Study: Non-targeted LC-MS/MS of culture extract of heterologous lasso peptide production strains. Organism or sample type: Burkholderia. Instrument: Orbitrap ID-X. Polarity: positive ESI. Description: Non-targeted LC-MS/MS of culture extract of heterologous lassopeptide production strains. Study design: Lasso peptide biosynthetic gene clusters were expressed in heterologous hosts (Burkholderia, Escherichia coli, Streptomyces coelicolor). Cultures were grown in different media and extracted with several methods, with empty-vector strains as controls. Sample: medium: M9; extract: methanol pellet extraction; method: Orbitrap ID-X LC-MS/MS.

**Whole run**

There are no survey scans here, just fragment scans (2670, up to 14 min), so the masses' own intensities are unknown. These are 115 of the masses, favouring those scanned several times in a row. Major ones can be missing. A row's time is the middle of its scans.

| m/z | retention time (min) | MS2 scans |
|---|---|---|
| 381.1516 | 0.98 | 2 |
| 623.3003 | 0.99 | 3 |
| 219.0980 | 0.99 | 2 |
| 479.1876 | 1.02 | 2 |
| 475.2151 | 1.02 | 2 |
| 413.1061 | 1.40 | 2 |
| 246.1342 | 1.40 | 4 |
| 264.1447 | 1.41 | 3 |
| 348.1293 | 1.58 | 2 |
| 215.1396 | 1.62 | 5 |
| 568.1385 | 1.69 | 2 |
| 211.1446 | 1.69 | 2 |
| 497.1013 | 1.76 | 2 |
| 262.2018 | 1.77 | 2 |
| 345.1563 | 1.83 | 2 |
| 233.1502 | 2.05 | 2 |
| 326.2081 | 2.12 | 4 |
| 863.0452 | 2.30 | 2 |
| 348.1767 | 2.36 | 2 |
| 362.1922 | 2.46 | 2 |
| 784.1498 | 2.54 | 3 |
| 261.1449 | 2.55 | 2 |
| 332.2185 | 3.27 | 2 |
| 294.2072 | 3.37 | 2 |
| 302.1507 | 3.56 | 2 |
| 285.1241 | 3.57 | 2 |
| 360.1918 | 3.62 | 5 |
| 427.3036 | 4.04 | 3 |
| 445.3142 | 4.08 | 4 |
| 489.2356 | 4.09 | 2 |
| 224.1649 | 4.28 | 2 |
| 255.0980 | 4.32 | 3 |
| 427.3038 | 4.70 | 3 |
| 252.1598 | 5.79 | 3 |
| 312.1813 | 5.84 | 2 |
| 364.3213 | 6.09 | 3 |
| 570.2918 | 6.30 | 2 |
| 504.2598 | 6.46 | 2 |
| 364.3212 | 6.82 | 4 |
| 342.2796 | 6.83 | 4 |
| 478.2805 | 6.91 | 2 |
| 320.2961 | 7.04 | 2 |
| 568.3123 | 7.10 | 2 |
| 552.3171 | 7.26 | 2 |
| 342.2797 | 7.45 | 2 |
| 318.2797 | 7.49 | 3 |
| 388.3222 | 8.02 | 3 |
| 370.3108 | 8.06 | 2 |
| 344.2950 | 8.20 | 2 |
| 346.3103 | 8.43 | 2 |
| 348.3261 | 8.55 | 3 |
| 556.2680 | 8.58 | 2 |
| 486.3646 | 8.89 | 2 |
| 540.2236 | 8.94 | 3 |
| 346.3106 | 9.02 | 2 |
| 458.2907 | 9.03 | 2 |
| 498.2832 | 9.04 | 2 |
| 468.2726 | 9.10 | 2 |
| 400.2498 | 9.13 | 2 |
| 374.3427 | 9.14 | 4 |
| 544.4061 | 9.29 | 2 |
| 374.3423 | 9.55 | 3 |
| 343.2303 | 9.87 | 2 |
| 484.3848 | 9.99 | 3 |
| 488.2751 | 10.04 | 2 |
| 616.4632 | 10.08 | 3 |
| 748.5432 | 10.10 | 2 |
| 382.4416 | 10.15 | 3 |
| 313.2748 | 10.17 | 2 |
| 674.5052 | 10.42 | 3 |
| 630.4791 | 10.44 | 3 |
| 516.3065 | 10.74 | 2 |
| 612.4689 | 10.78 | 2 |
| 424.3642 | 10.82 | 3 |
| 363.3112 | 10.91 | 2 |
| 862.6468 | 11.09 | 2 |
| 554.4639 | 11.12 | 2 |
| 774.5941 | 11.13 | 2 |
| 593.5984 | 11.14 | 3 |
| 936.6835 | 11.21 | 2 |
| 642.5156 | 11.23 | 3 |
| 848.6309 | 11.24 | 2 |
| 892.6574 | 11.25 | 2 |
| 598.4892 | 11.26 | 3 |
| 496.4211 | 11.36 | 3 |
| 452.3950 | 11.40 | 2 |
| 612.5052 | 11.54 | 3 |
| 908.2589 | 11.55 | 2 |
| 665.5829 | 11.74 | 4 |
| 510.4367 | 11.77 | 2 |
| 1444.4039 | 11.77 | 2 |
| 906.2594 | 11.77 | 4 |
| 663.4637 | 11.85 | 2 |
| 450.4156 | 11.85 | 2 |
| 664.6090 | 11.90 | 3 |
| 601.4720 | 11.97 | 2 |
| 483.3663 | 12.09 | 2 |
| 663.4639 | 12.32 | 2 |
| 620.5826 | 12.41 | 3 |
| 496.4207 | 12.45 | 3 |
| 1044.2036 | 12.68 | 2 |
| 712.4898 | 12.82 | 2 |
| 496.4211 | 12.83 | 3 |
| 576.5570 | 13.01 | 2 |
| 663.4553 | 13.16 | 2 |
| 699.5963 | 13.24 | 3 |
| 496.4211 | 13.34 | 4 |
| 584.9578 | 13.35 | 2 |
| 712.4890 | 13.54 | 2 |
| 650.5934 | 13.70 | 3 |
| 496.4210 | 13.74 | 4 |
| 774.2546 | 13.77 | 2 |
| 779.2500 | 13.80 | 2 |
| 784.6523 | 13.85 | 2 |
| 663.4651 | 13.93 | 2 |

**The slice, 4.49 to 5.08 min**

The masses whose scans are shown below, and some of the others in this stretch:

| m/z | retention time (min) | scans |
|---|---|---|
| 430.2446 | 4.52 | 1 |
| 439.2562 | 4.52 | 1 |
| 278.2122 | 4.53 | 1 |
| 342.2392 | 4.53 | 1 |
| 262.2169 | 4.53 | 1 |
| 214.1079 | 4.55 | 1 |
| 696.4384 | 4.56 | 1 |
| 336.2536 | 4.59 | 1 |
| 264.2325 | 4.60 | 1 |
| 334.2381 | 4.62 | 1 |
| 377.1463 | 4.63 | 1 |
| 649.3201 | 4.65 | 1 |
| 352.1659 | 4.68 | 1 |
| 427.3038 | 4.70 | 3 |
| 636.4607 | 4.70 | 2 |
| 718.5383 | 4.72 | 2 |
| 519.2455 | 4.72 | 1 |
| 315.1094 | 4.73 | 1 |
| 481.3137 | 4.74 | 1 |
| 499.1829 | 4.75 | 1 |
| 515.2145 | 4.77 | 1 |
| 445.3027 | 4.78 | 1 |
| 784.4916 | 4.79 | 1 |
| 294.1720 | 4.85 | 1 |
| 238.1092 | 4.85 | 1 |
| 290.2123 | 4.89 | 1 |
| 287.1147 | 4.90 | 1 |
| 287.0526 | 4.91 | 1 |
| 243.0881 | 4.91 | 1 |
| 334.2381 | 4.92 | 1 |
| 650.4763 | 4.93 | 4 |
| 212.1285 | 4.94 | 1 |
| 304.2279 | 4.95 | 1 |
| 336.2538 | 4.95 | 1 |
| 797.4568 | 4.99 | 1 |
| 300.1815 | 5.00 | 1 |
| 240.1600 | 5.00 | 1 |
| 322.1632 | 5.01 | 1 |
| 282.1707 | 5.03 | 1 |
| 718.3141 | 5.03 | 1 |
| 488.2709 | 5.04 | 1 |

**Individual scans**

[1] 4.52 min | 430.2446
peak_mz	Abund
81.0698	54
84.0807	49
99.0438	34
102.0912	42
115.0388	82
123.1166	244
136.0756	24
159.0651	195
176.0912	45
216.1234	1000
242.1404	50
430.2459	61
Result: Likely COC(=O)CCC(=O)OCCN1C(C)(C)CC(OC(=O)CCC(=O)OC)CC1(C)C (C21H35NO8, [M+H]+). Likely class: Carboxylic acids and derivatives.
Peak formulas, by exact mass: 81.0698 = C6H9+ | 84.0807 = C5H10N+ tetrahydropyridinium (piperidine type) | 102.0912 = C5H12NO+ | 115.0388 = C5H7O3+ (*C(=O)CCC(=O)OC) | 123.1166 = C9H15+ | 159.0651 = C7H11O4+ (*CCOC(=O)CCC(=O)OC) | 176.0912 = C7H14NO4+ | 216.1234 = C10H18NO4+ | 430.2459 = C21H36NO8+ (precursor)
Possible structures for C21H35NO8 [M+H]+ (probability): COC(=O)CCC(=O)OCCN1C(C)(C)CC(OC(=O)CCC(=O)OC)CC1(C)C, p=0.78 | something else, p=0.22

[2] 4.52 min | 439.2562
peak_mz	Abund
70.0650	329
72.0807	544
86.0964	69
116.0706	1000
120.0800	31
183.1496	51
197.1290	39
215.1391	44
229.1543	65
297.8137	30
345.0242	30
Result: Likely formula C21H34N4O6 ([M+H]+, ion C21H35N4O6+).
Peak formulas, by exact mass: 70.0650 = C4H8N+ | 72.0807 = C4H10N+ | 86.0964 = C5H12N+ | 116.0706 = C5H10NO2+ | 183.1496 = C10H19N2O+ | 215.1391 = C10H19N2O3+ | 229.1543 = C11H21N2O3+

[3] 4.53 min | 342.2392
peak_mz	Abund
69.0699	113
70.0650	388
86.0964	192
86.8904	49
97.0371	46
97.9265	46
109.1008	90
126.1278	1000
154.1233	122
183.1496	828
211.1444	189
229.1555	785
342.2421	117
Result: Likely formula C17H31N3O4 ([M+H]+, ion C17H32N3O4+). Likely class: Carboxylic acids and derivatives.
Peak formulas, by exact mass: 69.0699 = C5H9+ | 70.0650 = C4H8N+ | 86.0964 = C5H12N+ | 109.1008 = C8H13+ | 126.1278 = C8H16N+ | 154.1233 = C9H16NO+ loss of C8H16N2O3 | 183.1496 = C10H19N2O+ loss of C7H13NO3 | 211.1444 = C11H19N2O2+ loss of C6H13NO2 | 229.1555 = C11H21N2O3+ loss of C6H11NO | 342.2421 = C17H32N3O4+ (precursor)
Possible structures for C17H31N3O4 [M+H]+ (probability): diprotin A, CCC(C)C(N)C(=O)N1CCCC1C(=O)NC(C(=O)O)C(C)CC, p=0.19 | something else, p=0.81

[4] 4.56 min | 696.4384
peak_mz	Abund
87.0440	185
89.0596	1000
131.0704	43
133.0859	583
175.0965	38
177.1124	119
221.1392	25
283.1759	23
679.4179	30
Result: Likely HO-PEG15-OH, OCCOCCOCCOCCOCCOCCOCCOCCOCCOCCOCCOCCOCCOCCOCCO (C30H62O16, [M+NH4]+). Likely class: Organooxygen compounds.
Peak formulas, by exact mass: 87.0440 = C4H7O2+ | 89.0596 = C4H9O2+ (*CCOCCO) | 131.0704 = C6H11O3+ | 133.0859 = C6H13O3+ (*CCOCCOCCO) | 177.1124 = C8H17O4+ (*CCOCCOCCOCCO)
Possible structures for C30H62O16 [M+NH4]+ (probability): HO-PEG15-OH, OCCOCCOCCOCCOCCOCCOCCOCCOCCOCCOCCOCCOCCOCCOCCO, p=0.89 | something else, p=0.11

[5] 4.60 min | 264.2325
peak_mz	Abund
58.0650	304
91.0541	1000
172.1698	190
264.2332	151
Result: Likely formula C17H30NO ([M]+, ion C17H30NO+). Likely class: Benzene and substituted derivatives.
Peak formulas, by exact mass: 58.0650 = C3H8N+ | 91.0541 = C7H7+ loss of C10H23NO | 172.1698 = C10H22NO+ loss of C7H8 | 264.2332 = C17H30NO+ (precursor)
Possible structures for C17H30NO [M]+ (probability): C[N+](C)(CCCCCCCCO)Cc1ccccc1 (in silico), p=0.23 | something else, p=0.77

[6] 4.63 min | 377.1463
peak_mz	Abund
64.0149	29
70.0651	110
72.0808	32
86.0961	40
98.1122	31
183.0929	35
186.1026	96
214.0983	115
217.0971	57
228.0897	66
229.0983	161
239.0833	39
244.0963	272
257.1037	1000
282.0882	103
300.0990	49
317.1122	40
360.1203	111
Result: Likely Riboflavin, Cc1cc2nc3c(=O)[nH]c(=O)nc-3n(CC(O)C(O)C(O)CO)c2cc1C (C17H20N4O6, [M+H]+). Likely class: Pteridines and derivatives.
Peak formulas, by exact mass: 70.0651 = C4H8N+ | 86.0961 = C5H12N+ | 186.1026 = C11H12N3+ loss of C6H9NO6 | 214.0983 = C12H12N3O+ loss of C5H9NO5 | 217.0971 = C12H13N2O2+ loss of C5H8N2O4 | 244.0963 = C14H14NO3+ loss of C3H7N3O3 | 257.1037 = C13H13N4O2+ (*Cn1c2nc(=O)[nH]c(=O)c-2nc2cc(C)c(C)cc21) | 282.0882 = C15H12N3O3+ | 360.1203 = C17H18N3O6+ loss of NH3
Possible structures for C17H20N4O6 [M+H]+ (probability): Riboflavin, Cc1cc2nc3c(=O)[nH]c(=O)nc-3n(CC(O)C(O)C(O)CO)c2cc1C, p=0.80 | something else, p=0.20

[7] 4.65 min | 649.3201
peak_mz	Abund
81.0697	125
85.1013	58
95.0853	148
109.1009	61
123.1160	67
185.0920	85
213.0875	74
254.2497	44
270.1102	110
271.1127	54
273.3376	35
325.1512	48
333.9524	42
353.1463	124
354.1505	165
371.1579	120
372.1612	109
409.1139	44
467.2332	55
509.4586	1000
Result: By mass alone: 109.1009 C8H13+, 95.0853 C7H11+, 85.1013 C6H13+, 81.0697 C6H9+. No confident formula. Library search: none.

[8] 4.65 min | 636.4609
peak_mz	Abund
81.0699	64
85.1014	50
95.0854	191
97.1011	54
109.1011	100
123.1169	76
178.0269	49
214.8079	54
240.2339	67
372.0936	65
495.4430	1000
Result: [M+H]+ of PE 28:0, C33H66NO8P (rule-based lipid annotation). Only the total of carbons and double bonds is known.
Peak formulas, by exact mass: 81.0699 = C6H9+ | 85.1014 = C6H13+ | 95.0854 = C7H11+ | 97.1011 = C7H13+ | 109.1011 = C8H13+ | 123.1169 = C9H15+ | 178.0269 = C5H9NO4P+

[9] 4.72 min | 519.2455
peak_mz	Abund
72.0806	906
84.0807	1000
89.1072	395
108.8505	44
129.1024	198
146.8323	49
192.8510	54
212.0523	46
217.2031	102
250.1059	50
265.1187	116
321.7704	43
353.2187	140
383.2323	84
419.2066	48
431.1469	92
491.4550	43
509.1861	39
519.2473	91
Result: By mass alone: 129.1024 C6H13N2O+, 89.1072 C4H13N2+, 84.0807 C5H10N+, 72.0806 C4H10N+. No confident formula. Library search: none.

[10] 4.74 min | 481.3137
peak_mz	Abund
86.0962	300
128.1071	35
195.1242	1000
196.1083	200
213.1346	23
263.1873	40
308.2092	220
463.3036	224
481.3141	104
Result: Ion formula probably C23H41N6O5+. Another ion of the same compound would help confirm this.
Peak formulas, by exact mass: 86.0962 = C5H12N+ | 195.1242 = C9H15N4O+ | 196.1083 = C9H14N3O2+ | 463.3036 = C23H39N6O4+ loss of H2O | 481.3141 = C23H41N6O5+ (precursor)

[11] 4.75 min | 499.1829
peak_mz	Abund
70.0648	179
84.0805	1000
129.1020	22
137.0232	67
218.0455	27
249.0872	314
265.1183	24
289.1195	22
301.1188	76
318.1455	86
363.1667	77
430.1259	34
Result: By mass alone: 84.0805 C5H10N+, 70.0648 C4H8N+. Formula candidates: C24H27N4O8+ 0.14. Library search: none.

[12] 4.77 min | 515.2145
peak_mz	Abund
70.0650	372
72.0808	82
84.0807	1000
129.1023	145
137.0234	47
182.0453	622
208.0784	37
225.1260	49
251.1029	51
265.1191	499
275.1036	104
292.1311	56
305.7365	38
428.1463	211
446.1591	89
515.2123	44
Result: By mass alone: 129.1023 C6H13N2O+, 84.0807 C5H10N+, 72.0808 C4H10N+, 70.0650 C4H8N+. Formula candidates: C25H31N4O8+ 0.13. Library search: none.

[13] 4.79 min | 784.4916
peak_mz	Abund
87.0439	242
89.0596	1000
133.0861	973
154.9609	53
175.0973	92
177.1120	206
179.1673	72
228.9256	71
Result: Likely HO-PEG17-OH, OCCOCCOCCOCCOCCOCCOCCOCCOCCOCCOCCOCCOCCOCCOCCOCCOCCO (C34H70O18, [M+NH4]+). Likely class: Organooxygen compounds.
Peak formulas, by exact mass: 87.0439 = C4H7O2+ | 89.0596 = C4H9O2+ (*CCOCCO) | 133.0861 = C6H13O3+ (*CCOCCOCCO) | 175.0973 = C8H15O4+ | 177.1120 = C8H17O4+ (*CCOCCOCCOCCO)
Possible structures for C34H70O18 [M+NH4]+ (probability): HO-PEG17-OH, OCCOCCOCCOCCOCCOCCOCCOCCOCCOCCOCCOCCOCCOCCOCCOCCOCCO, p=0.87 | something else, p=0.13

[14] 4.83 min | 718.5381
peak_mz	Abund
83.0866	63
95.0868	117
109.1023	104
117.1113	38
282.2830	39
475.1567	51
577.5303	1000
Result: Formula candidates: C39H77NO8P+ 0.30. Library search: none.

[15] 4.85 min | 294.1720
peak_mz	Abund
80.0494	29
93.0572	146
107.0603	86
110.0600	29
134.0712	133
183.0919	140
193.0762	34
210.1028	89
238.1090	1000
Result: Ion formula probably C17H20N5+.
Peak formulas, by exact mass: 93.0572 = C6H7N+• | 107.0603 = C6H7N2+ loss of C11H13N3 | 134.0712 = C7H8N3+ loss of C10H12N2 | 183.0919 = C12H11N2+ loss of C5H9N3 | 210.1028 = C13H12N3+ loss of C4H8N2 | 238.1090 = C13H12N5+ loss of C4H8

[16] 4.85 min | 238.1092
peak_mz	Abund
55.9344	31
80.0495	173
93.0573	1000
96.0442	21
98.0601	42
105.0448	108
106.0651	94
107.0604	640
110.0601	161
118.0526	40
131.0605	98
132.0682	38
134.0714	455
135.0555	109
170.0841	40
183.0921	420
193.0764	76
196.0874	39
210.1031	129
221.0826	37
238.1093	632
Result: Likely formula C13H11N5 ([M+H]+, ion C13H12N5+).
Peak formulas, by exact mass: 80.0495 = C5H6N+ loss of C8H6N4 | 93.0573 = C6H7N+• | 105.0448 = C6H5N2+ loss of C7H7N3 | 106.0651 = C7H8N+ loss of C6H4N4 | 107.0604 = C6H7N2+ loss of C7H5N3 | 131.0605 = C8H7N2+ loss of C5H5N3 | 134.0714 = C7H8N3+ loss of C6H4N2 | 183.0921 = C12H11N2+ loss of CHN3 | 238.1093 = C13H12N5+ (precursor)
Possible structures for C13H11N5 [M+H]+ (probability): 4,5-dipyridin-2-yl-1H-pyrazol-3-amine, Nc1n[nH]c(-c2ccccn2)c1-c1ccccn1, p=0.44 | 3,5-dipyridin-2-yl-1H-pyrazol-4-amine, Nc1c(-c2ccccn2)n[nH]c1-c1ccccn1, p=0.12 | 1,3-dipyridin-2-ylpyrazol-5-amine, Nc1cc(-c2ccccn2)nn1-c1ccccn1, p=0.05 | 5-pyridin-2-yl-4-pyridin-4-yl-1H-pyrazol-3-amine, Nc1n[nH]c(-c2ccccn2)c1-c1ccncc1, p=0.05 | something else, p=0.34

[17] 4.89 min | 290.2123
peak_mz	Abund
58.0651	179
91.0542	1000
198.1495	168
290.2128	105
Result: Likely formula C18H28NO2 ([M]+, ion C18H28NO2+).
Peak formulas, by exact mass: 58.0651 = C3H8N+ | 91.0542 = C7H7+ loss of C11H21NO2 | 198.1495 = C11H20NO2+ loss of C7H8 | 290.2128 = C18H28NO2+ (precursor)

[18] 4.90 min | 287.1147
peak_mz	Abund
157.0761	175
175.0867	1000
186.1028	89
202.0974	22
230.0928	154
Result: Likely formula C14H14N4O3 ([M+H]+, ion C14H15N4O3+). Likely class: Pteridines and derivatives.
Peak formulas, by exact mass: 157.0761 = C10H9N2+ loss of C4H6N2O3 | 175.0867 = C10H11N2O+ loss of C4H4N2O2 | 186.1028 = C11H12N3+ loss of C3H3NO3 | 230.0928 = C12H12N3O2+ loss of C2H3NO
Possible structures for C14H14N4O3 [M+H]+ (probability): 10-(methoxymethyl)-7,8-dimethylbenzo[g]pteridine-2,4-dione, COCn1c2nc(=O)[nH]c(=O)c-2nc2cc(C)c(C)cc21, p=0.32 | 10-(2-hydroxyethyl)-7,8-dimethylbenzo[g]pteridine-2,4-dione, Cc1cc2nc3c(=O)[nH]c(=O)nc-3n(CCO)c2cc1C, p=0.08 | COCn1c(=O)nc(O)c2nc3cc(C)c(C)cc3nc21 (in silico), p=0.04 | Cc1cc2c(cc1C)[n+]([O-])c1c(=O)n(C)c(=O)nc-1n2C, p=0.03 | something else, p=0.53

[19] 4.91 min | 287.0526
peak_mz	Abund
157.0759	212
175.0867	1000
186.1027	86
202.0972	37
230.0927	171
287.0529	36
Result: Formula candidates: C11H15N2O3S2+ 0.40. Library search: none.

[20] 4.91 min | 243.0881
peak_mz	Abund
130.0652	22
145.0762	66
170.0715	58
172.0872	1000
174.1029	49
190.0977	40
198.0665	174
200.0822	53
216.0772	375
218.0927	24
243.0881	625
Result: [M+H]+ of lumichrome (C12H10N4O2); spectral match. Cc1cc2nc3nc(O)nc(O)c3nc2cc1C. Class: Organoheterocyclic compounds > Pteridines and derivatives.
Peak formulas, by exact mass: 130.0652 = C9H8N+ loss of C3H3N3O2 | 145.0762 = C9H9N2+ loss of C3H2N2O2 | 170.0715 = C10H8N3+ loss of C2H3NO2 | 172.0872 = C10H10N3+ loss of C2HNO2 | 198.0665 = C11H8N3O+ loss of CH3NO | 200.0822 = C11H10N3O+ loss of HNCO | 216.0772 = C11H10N3O2+ loss of HCN | 243.0881 = C12H11N4O2+ (precursor)

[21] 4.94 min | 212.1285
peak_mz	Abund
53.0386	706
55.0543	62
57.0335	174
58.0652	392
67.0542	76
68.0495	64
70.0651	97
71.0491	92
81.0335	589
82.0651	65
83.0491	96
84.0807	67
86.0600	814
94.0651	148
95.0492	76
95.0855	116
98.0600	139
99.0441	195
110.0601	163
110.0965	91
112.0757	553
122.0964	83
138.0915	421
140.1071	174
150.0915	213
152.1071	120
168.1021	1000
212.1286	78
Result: Likely formula C11H17NO3 ([M+H]+, ion C11H18NO3+).
Peak formulas, by exact mass: 53.0386 = C4H5+ loss of C7H13NO3 | 55.0543 = C4H7+ loss of C7H11NO3 | 57.0335 = C3H5O+ loss of C8H13NO2 | 58.0652 = C3H8N+ loss of C8H10O3 | 67.0542 = C5H7+ loss of C6H11NO3 | 68.0495 = C4H6N+ loss of C7H12O3 | 70.0651 = C4H8N+ loss of C7H10O3 | 71.0491 = C4H7O+ loss of C7H11NO2 | 81.0335 = C5H5O+ loss of C6H13NO2 | 82.0651 = C5H8N+ loss of C6H10O3 | 83.0491 = C5H7O+ loss of C6H11NO2 | 84.0807 = C5H10N+ loss of C6H8O3 | 86.0600 = C4H8NO+ loss of C7H10O2 | 94.0651 = C6H8N+ loss of C5H10O3 | 95.0492 = C6H7O+ loss of C5H11NO2 | 95.0855 = C7H11+ loss of C4H7NO3 | 98.0600 = C5H8NO+ loss of C6H10O2 | 99.0441 = C5H7O2+ loss of C6H11NO | 110.0601 = C6H8NO+ loss of C5H10O2 | 110.0965 = C7H12N+ loss of C4H6O3 | 112.0757 = C6H10NO+ loss of C5H8O2 | 122.0964 = C8H12N+ loss of C3H6O3 | 138.0915 = C8H12NO+ loss of C3H6O2 | 140.1071 = C8H14NO+ loss of C3H4O2 | 150.0915 = C9H12NO+ loss of C2H6O2 | 152.1071 = C9H14NO+ loss of C2H4O2 | 168.1021 = C9H14NO2+ loss of C2H4O | 212.1286 = C11H18NO3+ (precursor)

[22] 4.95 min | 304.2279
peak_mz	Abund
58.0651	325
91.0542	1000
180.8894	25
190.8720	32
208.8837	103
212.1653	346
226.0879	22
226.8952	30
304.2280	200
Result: Likely formula C19H30NO2 ([M]+, ion C19H30NO2+).
Peak formulas, by exact mass: 58.0651 = C3H8N+ | 91.0542 = C7H7+ | 212.1653 = C12H22NO2+ loss of C7H8 | 304.2280 = C19H30NO2+ (precursor)

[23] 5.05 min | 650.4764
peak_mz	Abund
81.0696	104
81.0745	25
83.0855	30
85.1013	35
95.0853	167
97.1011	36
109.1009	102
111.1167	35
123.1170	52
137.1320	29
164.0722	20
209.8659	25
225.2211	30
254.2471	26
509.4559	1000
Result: PE 29:0, C34H68NO8P, [M+H]+; phosphatidylethanolamine by its class-specific fragments.
Peak formulas, by exact mass: 81.0696 = C6H9+ | 95.0853 = C7H11+ | 109.1009 = C8H13+ | 123.1170 = C9H15+ | 509.4559 = C32H61O4+ loss of C2H8NO4P

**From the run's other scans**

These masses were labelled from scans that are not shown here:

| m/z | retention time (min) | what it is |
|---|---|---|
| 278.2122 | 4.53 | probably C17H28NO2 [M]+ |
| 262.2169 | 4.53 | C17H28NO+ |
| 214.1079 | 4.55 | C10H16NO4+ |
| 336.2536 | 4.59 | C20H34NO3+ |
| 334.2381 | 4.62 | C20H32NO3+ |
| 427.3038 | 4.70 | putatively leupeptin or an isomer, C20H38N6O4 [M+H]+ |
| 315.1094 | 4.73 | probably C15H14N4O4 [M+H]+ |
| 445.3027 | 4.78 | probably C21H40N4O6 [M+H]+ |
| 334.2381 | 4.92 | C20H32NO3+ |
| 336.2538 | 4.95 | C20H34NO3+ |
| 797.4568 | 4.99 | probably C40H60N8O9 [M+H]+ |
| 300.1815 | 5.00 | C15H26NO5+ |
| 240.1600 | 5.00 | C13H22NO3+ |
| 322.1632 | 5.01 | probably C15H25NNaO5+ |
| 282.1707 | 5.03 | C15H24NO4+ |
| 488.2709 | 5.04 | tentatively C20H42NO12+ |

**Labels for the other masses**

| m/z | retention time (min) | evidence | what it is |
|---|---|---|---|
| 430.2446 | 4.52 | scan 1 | likely COC(=O)CCC(=O)OCCN1C(C)(C)CC(OC(=O)CCC(=O)OC)CC1(C)C, C21H35NO8 [M+H]+, usually a lab contaminant |
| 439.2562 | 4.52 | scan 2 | probably C21H34N4O6 [M+H]+ |
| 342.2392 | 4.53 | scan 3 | probably C17H31N3O4 [M+H]+ |
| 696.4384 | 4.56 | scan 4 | likely HO-PEG15-OH, C30H62O16 [M+NH4]+, usually a lab contaminant |
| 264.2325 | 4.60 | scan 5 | probably C17H30NO [M]+ |
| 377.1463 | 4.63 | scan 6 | likely Riboflavin, C17H20N4O6 [M+H]+ |
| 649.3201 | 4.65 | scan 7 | not assigned |
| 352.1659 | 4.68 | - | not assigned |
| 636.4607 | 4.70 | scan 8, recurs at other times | PE 28:0, C33H66NO8P [M+H]+ (perhaps background, or a peak's tail) |
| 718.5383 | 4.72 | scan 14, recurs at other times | not assigned (perhaps background, or a peak's tail) |
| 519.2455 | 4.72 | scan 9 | not assigned |
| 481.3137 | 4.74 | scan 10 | tentatively C23H41N6O5+ |
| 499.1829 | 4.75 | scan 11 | not assigned |
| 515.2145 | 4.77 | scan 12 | not assigned |
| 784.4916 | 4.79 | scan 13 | likely HO-PEG17-OH, C34H70O18 [M+NH4]+, usually a lab contaminant |
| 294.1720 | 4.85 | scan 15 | tentatively C17H20N5+ |
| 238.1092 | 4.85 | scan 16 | probably C13H11N5 [M+H]+ |
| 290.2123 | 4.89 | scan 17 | probably C18H28NO2 [M]+ |
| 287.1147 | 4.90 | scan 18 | probably C14H14N4O3 [M+H]+ |
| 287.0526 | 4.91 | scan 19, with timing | probably [M+2Na-H]+ of the molecule that gives 243.0881 (putatively lumichrome) |
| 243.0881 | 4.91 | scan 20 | putatively lumichrome, C12H10N4O2 [M+H]+ |
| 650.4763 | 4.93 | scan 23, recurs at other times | PE 29:0, C34H68NO8P [M+H]+ (perhaps background, or a peak's tail) |
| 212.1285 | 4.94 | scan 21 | probably C11H17NO3 [M+H]+ |
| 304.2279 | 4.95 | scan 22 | probably C19H30NO2 [M]+ |
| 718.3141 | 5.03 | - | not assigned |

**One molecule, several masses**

- At 4.91 min, 2 masses probably come from one molecule, putatively lumichrome (C12H10N4O2): 243.0881 [M+H]+ and 287.0526 [M+2Na-H]+.